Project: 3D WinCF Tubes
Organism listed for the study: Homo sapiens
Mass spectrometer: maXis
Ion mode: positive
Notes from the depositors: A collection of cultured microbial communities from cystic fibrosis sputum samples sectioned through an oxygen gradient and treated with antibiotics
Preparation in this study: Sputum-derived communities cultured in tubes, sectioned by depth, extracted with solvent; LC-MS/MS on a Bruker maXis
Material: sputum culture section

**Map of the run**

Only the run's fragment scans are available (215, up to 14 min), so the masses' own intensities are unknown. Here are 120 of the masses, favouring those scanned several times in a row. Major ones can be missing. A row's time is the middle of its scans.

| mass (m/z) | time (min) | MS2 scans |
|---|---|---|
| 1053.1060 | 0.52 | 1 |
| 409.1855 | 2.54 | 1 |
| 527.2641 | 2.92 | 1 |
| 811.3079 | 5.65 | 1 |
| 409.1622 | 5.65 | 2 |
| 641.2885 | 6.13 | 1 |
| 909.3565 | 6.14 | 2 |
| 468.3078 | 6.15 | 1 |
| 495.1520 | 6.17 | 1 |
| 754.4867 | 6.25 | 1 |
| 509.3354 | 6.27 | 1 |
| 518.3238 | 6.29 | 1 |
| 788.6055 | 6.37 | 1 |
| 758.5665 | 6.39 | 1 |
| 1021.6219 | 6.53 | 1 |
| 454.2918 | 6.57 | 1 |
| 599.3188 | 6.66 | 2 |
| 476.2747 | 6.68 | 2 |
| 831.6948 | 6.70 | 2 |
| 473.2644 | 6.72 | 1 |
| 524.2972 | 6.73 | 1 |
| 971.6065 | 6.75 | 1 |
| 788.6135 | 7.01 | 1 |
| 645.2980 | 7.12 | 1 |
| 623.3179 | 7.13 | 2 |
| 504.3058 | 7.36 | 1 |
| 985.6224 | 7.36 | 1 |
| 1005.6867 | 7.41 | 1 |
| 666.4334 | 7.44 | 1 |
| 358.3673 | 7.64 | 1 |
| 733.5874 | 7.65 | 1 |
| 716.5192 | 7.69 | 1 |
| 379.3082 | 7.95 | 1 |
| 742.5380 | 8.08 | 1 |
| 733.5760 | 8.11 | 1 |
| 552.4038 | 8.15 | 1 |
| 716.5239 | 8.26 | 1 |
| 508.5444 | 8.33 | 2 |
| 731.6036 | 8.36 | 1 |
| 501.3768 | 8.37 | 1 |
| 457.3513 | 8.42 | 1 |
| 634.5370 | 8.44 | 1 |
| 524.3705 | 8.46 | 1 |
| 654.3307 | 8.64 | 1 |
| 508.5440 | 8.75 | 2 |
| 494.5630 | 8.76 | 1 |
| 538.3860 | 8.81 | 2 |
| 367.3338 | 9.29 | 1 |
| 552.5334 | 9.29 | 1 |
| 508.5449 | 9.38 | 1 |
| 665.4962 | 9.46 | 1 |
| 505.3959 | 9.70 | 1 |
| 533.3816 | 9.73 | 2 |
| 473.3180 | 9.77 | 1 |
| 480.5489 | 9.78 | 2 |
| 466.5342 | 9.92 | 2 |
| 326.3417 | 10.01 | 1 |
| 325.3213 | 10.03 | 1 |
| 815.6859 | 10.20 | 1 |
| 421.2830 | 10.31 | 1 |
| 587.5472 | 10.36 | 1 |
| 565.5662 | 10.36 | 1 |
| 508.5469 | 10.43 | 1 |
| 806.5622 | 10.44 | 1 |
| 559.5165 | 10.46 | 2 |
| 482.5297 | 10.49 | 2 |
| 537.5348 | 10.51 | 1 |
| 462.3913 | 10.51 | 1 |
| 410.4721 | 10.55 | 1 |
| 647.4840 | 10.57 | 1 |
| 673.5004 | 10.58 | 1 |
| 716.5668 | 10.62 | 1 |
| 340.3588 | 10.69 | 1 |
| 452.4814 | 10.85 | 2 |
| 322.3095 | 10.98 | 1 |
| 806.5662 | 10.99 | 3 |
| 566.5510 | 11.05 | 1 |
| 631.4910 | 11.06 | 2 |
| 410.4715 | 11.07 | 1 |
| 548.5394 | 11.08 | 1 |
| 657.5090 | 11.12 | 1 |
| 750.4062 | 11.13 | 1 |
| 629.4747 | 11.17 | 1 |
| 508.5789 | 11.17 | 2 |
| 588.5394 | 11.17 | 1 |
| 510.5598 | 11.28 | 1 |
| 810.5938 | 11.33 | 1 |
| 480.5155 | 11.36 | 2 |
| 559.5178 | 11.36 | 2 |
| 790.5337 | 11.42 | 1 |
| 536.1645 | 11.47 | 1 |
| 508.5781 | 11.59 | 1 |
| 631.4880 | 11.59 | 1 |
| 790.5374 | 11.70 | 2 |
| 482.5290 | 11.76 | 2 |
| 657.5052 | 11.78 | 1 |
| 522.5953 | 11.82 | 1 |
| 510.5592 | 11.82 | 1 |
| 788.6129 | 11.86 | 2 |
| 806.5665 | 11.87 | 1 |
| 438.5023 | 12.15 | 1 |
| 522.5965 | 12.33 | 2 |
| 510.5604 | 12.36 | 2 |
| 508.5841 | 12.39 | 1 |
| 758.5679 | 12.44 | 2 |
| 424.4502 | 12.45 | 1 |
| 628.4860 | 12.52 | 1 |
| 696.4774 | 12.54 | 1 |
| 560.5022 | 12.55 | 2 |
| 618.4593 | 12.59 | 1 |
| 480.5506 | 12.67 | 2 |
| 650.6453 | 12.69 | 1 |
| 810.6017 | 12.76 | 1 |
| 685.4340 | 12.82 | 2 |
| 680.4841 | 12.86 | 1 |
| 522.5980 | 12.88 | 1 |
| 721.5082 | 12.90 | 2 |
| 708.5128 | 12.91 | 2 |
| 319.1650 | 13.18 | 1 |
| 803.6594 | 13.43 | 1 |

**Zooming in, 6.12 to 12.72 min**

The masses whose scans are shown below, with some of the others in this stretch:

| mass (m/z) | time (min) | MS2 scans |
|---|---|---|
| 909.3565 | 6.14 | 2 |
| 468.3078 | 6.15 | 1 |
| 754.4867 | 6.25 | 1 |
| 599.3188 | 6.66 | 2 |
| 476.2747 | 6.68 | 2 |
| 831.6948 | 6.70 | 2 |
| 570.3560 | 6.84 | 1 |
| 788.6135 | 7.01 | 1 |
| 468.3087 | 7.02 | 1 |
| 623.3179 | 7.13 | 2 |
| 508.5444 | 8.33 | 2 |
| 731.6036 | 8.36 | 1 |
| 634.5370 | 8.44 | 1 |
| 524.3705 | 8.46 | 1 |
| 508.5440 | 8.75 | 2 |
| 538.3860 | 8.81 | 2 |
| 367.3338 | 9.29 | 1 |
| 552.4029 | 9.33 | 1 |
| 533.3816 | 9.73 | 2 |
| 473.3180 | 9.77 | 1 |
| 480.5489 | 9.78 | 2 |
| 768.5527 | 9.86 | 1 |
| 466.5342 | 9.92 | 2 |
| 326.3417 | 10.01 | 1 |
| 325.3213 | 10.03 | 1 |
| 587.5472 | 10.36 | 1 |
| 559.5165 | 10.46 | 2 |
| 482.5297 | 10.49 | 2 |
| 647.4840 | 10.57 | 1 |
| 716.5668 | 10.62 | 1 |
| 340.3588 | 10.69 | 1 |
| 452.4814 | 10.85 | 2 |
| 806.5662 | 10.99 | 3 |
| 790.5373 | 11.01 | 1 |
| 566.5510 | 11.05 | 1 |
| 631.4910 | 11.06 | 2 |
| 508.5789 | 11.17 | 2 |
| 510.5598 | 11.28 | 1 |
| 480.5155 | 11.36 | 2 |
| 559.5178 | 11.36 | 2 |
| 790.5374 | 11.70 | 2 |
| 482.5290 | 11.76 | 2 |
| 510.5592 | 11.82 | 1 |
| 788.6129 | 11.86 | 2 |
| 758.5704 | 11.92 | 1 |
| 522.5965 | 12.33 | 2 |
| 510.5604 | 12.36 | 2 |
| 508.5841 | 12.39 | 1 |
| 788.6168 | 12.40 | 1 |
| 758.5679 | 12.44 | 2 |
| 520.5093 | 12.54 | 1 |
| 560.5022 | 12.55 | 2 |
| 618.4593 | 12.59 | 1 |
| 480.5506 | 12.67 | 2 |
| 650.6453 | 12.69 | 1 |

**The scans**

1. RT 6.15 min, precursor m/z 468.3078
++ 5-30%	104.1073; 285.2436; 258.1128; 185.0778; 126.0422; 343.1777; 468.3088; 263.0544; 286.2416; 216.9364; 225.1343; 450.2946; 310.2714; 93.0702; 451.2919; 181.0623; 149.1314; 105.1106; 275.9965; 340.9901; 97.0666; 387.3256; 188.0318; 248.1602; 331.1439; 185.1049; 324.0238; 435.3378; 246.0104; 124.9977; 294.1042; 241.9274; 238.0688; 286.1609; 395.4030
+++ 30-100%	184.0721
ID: LPC 14:0, C22H46NO7P, [M+H]+; lysophosphatidylcholine by its class-specific fragments.
Annotated peaks:
- m/z 93.0702 C7H9+
- m/z 104.1073 C5H14NO+
- m/z 149.1314 C11H17+
- m/z 181.0623 C6H14O4P+
- m/z 188.0318 C3H11NO6P+
- m/z 310.2714 C19H36NO2+
- m/z 450.2946 C22H45NO6P+ (H2O lost)
- m/z 468.3088 C22H47NO7P+ (precursor)

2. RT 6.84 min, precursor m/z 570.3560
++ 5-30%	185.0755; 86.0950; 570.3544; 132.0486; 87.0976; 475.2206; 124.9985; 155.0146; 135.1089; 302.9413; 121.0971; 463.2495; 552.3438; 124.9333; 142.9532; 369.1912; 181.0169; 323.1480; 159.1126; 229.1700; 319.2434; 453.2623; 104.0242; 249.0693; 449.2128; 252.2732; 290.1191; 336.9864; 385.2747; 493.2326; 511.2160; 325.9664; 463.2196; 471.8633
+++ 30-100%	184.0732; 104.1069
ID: Fragments are those of a lysophosphatidylcholine. Mass fits LPC 22:5, C30H52NO7P, as [M+H]+.
Annotated peaks:
- m/z 86.0950 C5H12N+
- m/z 104.1069 C5H14NO+
- m/z 124.9985 C2H6O4P+
- m/z 142.9532 C4O4P+
- m/z 290.1191 C19H16NO2+
- m/z 552.3438 C30H51NO6P+ (H2O lost)
- m/z 570.3544 C30H53NO7P+ (precursor)

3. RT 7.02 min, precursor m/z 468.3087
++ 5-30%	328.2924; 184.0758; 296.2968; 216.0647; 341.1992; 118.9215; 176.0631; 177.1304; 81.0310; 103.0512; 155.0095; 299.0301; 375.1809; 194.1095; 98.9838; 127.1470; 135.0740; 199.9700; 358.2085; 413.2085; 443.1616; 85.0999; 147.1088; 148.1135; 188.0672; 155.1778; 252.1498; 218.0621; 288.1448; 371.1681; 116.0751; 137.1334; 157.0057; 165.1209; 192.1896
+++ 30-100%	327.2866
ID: Composition C22H47NO7P+; not identified further.
Annotated peaks:
- m/z 85.0999 C6H13+
- m/z 98.9838 H4O4P+
- m/z 127.1470 C9H19+
- m/z 137.1334 C10H17+
- m/z 155.0095 C3H8O5P+
- m/z 155.1778 C11H23+
- m/z 157.0057 C6H6O3P+
- m/z 188.0672 C4H15NO5P+
- m/z 327.2866 C20H39O3+

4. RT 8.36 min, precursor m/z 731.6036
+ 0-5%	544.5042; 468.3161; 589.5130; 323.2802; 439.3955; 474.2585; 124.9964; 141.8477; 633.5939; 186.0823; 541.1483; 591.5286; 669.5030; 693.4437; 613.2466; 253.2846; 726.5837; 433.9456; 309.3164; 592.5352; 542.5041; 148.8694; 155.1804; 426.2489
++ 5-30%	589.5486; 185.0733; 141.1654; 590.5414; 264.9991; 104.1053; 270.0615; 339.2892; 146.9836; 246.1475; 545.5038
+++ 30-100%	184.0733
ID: Composition C41H84N2O6P+; not identified further.
Annotated peaks:
- m/z 104.1053 C5H14NO+
- m/z 124.9964 C4HN2O3+
- m/z 146.9836 C4H4O4P+
- m/z 246.1475 C15H20NO2+
- m/z 545.5038 C33H70O3P+

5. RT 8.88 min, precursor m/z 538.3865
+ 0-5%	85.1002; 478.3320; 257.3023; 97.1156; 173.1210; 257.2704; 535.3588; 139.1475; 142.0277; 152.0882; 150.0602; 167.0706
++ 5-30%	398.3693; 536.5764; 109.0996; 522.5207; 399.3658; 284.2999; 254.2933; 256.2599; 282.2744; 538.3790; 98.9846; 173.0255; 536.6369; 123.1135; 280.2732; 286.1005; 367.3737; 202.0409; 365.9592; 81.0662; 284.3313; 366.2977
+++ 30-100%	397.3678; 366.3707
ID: Lipid: LPE 22:0 (C27H56NO7P, [M+H]+).
Annotated peaks:
- m/z 85.1002 C6H13+
- m/z 98.9846 H4O4P+
- m/z 109.0996 C8H13+
- m/z 139.1475 C10H19+
- m/z 167.0706 C9H11O3+
- m/z 284.3313 C19H42N+
- m/z 366.3707 C24H48NO+
- m/z 397.3678 C25H49O3+
- m/z 538.3790 C27H57NO7P+ (precursor)

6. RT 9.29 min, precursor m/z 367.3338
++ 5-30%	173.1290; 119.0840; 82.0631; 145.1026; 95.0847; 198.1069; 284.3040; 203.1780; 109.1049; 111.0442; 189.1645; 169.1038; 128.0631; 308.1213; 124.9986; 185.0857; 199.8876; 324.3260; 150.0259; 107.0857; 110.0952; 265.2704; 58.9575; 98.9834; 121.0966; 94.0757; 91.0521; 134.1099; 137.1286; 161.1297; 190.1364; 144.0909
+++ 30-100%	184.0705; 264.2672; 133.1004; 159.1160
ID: Neutral losses: HNCO to 324.3260. Small ions: 159.1160 C12H15+, 107.0857 C8H11+. No formula scored well. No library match.

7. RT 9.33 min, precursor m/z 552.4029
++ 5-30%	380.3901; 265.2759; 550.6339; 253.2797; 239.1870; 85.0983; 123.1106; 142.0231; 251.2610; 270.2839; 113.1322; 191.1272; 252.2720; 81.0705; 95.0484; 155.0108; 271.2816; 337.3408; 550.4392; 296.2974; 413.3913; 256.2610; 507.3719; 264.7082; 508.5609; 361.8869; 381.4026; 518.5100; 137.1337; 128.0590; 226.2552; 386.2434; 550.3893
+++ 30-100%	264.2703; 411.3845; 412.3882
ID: lysophosphatidylethanolamine; LPE 23:0; C28H58NO7P; [M+H]+.
Annotated peaks:
- m/z 81.0705 C6H9+
- m/z 95.0484 C6H7O+
- m/z 113.1322 C8H17+
- m/z 191.1272 C9H19O4+
- m/z 256.2610 C16H34NO+
- m/z 380.3901 C25H50NO+
- m/z 411.3845 C26H51O3+

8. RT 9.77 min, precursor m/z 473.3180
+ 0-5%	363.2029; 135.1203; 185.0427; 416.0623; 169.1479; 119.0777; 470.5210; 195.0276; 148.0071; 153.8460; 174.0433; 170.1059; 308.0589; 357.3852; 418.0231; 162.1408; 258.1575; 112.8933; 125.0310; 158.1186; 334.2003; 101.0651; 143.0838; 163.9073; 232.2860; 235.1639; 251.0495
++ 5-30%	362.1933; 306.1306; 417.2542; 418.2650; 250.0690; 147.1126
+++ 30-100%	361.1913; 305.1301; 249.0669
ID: C29H46O3P+; most likely C29H45O3P as [M+H]+. No structure assigned. Likely class: Benzene and substituted derivatives.
Annotated peaks:
- m/z 305.1301 C17H22O3P+
- m/z 361.1913 C21H30O3P+
- m/z 417.2542 C25H38O3P+ (C4H8 lost)
Structure candidates for C29H45O3P [M+H]+, most likely first:
- CC(C)(C)c1ccc(OP(C)(=O)Oc2ccc(C(C)(C)C)cc2C(C)(C)C)c(C(C)(C)C)c1 0.25
- bis(2,4-ditert-butylphenyl) methyl phosphite, COP(Oc1ccc(C(C)(C)C)cc1C(C)(C)C)Oc1ccc(C(C)(C)C)cc1C(C)(C)C 0.14
- Cc1cc(C(C)(C)C)c(OP(O)Oc2ccc(C(C)(C)C)cc2C(C)(C)C)c(C(C)(C)C)c1 0.11
- not listed 0.50

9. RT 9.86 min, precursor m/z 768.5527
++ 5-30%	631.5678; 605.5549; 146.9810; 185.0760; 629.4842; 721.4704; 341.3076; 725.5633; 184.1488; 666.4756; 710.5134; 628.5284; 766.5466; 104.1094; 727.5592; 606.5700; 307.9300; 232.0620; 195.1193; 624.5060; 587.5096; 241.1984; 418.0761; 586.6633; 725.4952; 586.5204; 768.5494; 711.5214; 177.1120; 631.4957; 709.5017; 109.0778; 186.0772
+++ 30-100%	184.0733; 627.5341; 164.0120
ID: Composition C43H79NO8P+; not identified further.
Annotated peaks:
- m/z 586.5204 C38H68NO3+
- m/z 624.5060 C37H71NO4P+
- m/z 627.5341 C41H71O4+
- m/z 628.5284 C40H70NO4+
- m/z 631.5678 C41H75O4+
- m/z 710.5134 C40H73NO7P+ (C3H6O lost)

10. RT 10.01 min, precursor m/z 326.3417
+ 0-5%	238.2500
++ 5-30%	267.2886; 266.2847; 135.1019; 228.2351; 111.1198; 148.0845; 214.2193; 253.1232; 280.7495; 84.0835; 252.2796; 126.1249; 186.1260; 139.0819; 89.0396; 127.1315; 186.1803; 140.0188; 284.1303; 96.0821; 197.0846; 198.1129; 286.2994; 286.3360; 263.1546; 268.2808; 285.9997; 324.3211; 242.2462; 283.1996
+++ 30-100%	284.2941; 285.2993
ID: C21H44NO+; most likely C21H43NO as [M+H]+. No structure assigned.
Annotated peaks:
- m/z 238.2500 C16H32N+ (C5H12O lost)
- m/z 242.2462 C15H32NO+ (C6H12 lost)
- m/z 266.2847 C18H36N+ (C3H8O lost)
- m/z 284.2941 C18H38NO+ (C3H6 lost)
Structure candidates for C21H43NO [M+H]+, most likely first:
- N-propyloctadecanamide, CCCCCCCCCCCCCCCCCC(=O)NCCC 0.20
- not listed 0.80

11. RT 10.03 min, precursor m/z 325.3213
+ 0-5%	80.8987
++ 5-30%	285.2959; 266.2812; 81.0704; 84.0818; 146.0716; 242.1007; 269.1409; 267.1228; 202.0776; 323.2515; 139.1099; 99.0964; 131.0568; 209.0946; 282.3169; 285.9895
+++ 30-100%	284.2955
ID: Small ions: 84.0818 C5H10N+, 81.0704 C6H9+. Formula candidates: C20H41N2O+ 0.40. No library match.

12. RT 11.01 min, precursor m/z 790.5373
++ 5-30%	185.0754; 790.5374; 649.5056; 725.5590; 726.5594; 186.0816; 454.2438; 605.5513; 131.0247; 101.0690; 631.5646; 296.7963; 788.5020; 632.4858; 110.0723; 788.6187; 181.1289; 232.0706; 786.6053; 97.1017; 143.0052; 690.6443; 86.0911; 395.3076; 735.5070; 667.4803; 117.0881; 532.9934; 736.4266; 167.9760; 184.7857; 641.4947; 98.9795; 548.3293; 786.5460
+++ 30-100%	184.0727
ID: Tentative composition C45H77NO8P+. Likely class: Glycerophospholipids.
Annotated peaks:
- m/z 97.1017 C7H13+
- m/z 548.3293 C27H51NO8P+
- m/z 605.5513 C39H73O4+
- m/z 631.5646 C41H75O4+
- m/z 667.4803 C42H68O4P+
- m/z 790.5374 C45H77NO8P+ (precursor)

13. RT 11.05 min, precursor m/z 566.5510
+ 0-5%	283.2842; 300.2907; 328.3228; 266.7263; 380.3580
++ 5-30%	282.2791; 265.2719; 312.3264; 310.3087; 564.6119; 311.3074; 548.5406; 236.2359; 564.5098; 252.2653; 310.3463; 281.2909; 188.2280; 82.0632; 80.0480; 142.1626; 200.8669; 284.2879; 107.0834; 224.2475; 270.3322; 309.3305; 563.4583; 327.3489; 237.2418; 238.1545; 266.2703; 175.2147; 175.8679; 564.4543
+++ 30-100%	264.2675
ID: Fragments are those of a ceramide. Mass fits Cer 18:1;O2/18:0, C36H71NO3, as [M+H]+.
Annotated peaks:
- m/z 80.0480 C5H6N+
- m/z 236.2359 C16H30N+
- m/z 264.2675 C18H34N+
- m/z 282.2791 C18H36NO+
- m/z 300.2907 C18H38NO2+
- m/z 310.3087 C20H40NO+
- m/z 310.3463 C21H44N+
- m/z 312.3264 C20H42NO+
- m/z 328.3228 C20H42NO2+
- m/z 548.5406 C36H70NO2+ (H2O lost)

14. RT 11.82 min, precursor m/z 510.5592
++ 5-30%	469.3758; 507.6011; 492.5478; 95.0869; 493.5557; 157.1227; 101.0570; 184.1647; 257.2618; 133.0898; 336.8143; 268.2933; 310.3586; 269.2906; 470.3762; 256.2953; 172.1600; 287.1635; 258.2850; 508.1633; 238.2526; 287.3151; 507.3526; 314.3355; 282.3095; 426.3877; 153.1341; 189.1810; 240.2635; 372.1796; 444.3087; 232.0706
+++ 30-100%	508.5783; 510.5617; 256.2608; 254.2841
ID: Neutral losses: H2O to 492.5478. Small ions: 157.1227 C9H17O2+. No formula scored well. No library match.

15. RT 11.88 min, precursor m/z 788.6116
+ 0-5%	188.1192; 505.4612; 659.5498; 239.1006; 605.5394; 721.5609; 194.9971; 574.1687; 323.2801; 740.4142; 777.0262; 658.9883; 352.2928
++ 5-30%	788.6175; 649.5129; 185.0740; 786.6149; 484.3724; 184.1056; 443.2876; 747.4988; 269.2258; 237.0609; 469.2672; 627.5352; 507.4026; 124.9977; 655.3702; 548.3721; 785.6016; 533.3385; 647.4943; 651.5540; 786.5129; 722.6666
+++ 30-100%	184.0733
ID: PC 36:1, C44H86NO8P, [M+H]+; phosphatidylcholine by its class-specific fragments.
Annotated peaks:
- m/z 269.2258 C20H29+
- m/z 443.2876 C24H44O5P+
- m/z 484.3724 C24H55NO6P+
- m/z 505.4612 C33H61O3+
- m/z 507.4026 C31H55O5+
- m/z 548.3721 C28H55NO7P+
- m/z 627.5352 C41H71O4+
- m/z 647.4943 C36H72O7P+
- m/z 649.5129 C36H74O7P+
- m/z 659.5498 C42H76O3P+
- m/z 788.6175 C44H87NO8P+ (precursor)

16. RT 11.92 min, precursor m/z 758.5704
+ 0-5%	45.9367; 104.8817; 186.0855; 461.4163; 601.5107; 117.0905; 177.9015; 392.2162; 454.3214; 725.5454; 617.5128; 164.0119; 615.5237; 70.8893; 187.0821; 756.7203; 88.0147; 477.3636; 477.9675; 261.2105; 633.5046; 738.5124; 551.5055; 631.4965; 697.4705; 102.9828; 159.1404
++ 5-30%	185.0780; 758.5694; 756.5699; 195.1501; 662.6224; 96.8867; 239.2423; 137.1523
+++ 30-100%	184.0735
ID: PC 34:2, C42H80NO8P, [M+H]+; phosphatidylcholine by its class-specific fragments. Only the total of carbons and double bonds is known.
Annotated peaks:
- m/z 117.0905 C6H13O2+
- m/z 392.2162 C18H35NO6P+
- m/z 461.4163 C27H57O5+
- m/z 617.5128 C39H69O5+
- m/z 758.5694 C42H81NO8P+ (precursor)

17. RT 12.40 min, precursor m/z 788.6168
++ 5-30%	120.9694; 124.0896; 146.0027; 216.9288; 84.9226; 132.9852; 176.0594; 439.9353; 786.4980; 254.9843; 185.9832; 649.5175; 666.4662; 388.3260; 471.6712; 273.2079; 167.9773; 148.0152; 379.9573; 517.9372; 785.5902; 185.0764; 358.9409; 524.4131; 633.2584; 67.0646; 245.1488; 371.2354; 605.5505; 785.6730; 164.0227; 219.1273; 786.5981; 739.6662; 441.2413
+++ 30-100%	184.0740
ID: Fragments are those of a phosphatidylcholine. Mass fits PC 36:1, C44H86NO8P, as [M+H]+.
Annotated peaks:
- m/z 120.9694 C2H2O4P+
- m/z 148.0152 C4H7NO3P+
- m/z 605.5505 C39H73O4+
- m/z 649.5175 C36H74O7P+

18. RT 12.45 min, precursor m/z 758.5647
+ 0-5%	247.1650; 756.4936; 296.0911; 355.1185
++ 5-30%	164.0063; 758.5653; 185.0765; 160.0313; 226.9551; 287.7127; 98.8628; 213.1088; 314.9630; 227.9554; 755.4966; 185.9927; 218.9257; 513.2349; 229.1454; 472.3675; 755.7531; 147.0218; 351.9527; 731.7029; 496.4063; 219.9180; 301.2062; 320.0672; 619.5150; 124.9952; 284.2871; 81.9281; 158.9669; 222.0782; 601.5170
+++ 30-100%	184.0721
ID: [M+H]+ of PC 34:2, C42H80NO8P (rule-based lipid annotation). Sum composition; the individual chains are not resolved.
Annotated peaks:
- m/z 601.5170 C39H69O4+
- m/z 758.5653 C42H81NO8P+ (precursor)

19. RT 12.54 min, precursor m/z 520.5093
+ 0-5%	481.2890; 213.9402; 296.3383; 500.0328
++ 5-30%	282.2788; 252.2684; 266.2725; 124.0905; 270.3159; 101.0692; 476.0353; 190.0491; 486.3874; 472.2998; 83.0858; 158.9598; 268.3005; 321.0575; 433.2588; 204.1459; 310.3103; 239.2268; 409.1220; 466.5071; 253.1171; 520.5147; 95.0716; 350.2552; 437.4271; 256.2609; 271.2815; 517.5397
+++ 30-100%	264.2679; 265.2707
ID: [M+H-H2O]+ of Cer 18:1;O2/16:0, C34H67NO3 (rule-based lipid annotation).
Annotated peaks:
- m/z 83.0858 C6H11+
- m/z 252.2684 C17H34N+
- m/z 256.2609 C16H34NO+
- m/z 264.2679 C18H34N+
- m/z 268.3005 C18H38N+
- m/z 270.3159 C18H40N+
- m/z 282.2788 C18H36NO+
- m/z 310.3103 C20H40NO+

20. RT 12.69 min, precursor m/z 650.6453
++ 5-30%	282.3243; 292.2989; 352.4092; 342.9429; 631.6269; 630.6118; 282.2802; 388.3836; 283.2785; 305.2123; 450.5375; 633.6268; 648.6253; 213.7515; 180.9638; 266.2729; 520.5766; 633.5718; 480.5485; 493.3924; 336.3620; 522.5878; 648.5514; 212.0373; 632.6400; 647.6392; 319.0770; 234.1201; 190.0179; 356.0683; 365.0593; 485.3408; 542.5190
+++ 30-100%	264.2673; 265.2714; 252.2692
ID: Fragments are those of a ceramide. Mass fits Cer 18:1;O2/24:0, C42H83NO3, as [M+H]+.
Annotated peaks:
- m/z 252.2692 C17H34N+
- m/z 264.2673 C18H34N+
- m/z 282.2802 C18H36NO+
- m/z 292.2989 C20H38N+
- m/z 336.3620 C23H46N+
- m/z 480.5485 C33H70N+
- m/z 520.5766 C36H74N+

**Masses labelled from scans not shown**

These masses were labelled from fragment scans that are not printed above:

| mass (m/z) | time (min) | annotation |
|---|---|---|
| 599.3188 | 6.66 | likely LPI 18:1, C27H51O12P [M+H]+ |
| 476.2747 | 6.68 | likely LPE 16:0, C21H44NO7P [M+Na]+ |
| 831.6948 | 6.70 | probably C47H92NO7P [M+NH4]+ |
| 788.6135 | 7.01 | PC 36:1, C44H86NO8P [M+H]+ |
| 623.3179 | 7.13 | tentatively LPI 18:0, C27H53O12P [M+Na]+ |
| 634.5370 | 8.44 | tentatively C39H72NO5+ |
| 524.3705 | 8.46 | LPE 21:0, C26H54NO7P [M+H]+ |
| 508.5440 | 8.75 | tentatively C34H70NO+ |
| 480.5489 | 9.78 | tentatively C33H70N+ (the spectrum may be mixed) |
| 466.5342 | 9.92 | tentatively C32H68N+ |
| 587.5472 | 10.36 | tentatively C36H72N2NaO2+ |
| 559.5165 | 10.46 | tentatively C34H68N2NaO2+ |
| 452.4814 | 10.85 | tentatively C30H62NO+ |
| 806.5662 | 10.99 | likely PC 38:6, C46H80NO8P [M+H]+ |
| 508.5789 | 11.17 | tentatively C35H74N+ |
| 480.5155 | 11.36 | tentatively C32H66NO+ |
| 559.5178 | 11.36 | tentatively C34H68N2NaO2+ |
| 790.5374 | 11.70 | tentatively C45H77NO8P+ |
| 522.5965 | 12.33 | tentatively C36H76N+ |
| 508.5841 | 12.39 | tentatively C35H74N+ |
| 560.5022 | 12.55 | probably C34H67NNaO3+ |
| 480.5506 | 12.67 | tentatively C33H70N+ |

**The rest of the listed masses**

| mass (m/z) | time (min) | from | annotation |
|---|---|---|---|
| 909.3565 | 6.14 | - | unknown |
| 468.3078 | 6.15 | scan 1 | LPC 14:0, C22H46NO7P [M+H]+ |
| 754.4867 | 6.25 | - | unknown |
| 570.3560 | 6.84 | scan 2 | LPC 22:5, C30H52NO7P [M+H]+ |
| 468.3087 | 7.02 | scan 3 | C22H47NO7P+ |
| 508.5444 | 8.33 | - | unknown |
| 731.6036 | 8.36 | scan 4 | C41H84N2O6P+ |
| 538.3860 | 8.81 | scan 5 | LPE 22:0, C27H56NO7P [M+H]+ |
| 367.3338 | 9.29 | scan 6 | unknown |
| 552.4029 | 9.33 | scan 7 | LPE 23:0, C28H58NO7P [M+H]+ |
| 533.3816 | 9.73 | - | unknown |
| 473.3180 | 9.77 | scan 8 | probably C29H45O3P [M+H]+ |
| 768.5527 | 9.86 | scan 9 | C43H79NO8P+ |
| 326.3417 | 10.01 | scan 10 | probably C21H43NO [M+H]+ |
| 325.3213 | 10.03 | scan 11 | unknown |
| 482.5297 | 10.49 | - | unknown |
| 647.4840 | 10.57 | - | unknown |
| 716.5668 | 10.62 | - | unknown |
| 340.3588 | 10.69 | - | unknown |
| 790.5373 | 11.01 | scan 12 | tentatively C45H77NO8P+ |
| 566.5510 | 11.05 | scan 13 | Cer 18:1;O2/18:0, C36H71NO3 [M+H]+ |
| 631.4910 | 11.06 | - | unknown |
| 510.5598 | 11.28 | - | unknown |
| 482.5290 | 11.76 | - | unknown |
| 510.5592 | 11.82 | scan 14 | unknown |
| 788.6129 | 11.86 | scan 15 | PC 36:1, C44H86NO8P [M+H]+ |
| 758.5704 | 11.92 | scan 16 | PC 34:2, C42H80NO8P [M+H]+ |
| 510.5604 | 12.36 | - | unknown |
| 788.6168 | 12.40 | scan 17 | PC 36:1, C44H86NO8P [M+H]+ |
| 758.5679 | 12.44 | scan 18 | PC 34:2, C42H80NO8P [M+H]+ |
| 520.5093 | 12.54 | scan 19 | Cer 18:1;O2/16:0, C34H67NO3 [M+H-H2O]+ |
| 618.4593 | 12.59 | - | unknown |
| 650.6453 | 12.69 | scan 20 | Cer 18:1;O2/24:0, C42H83NO3 [M+H]+ |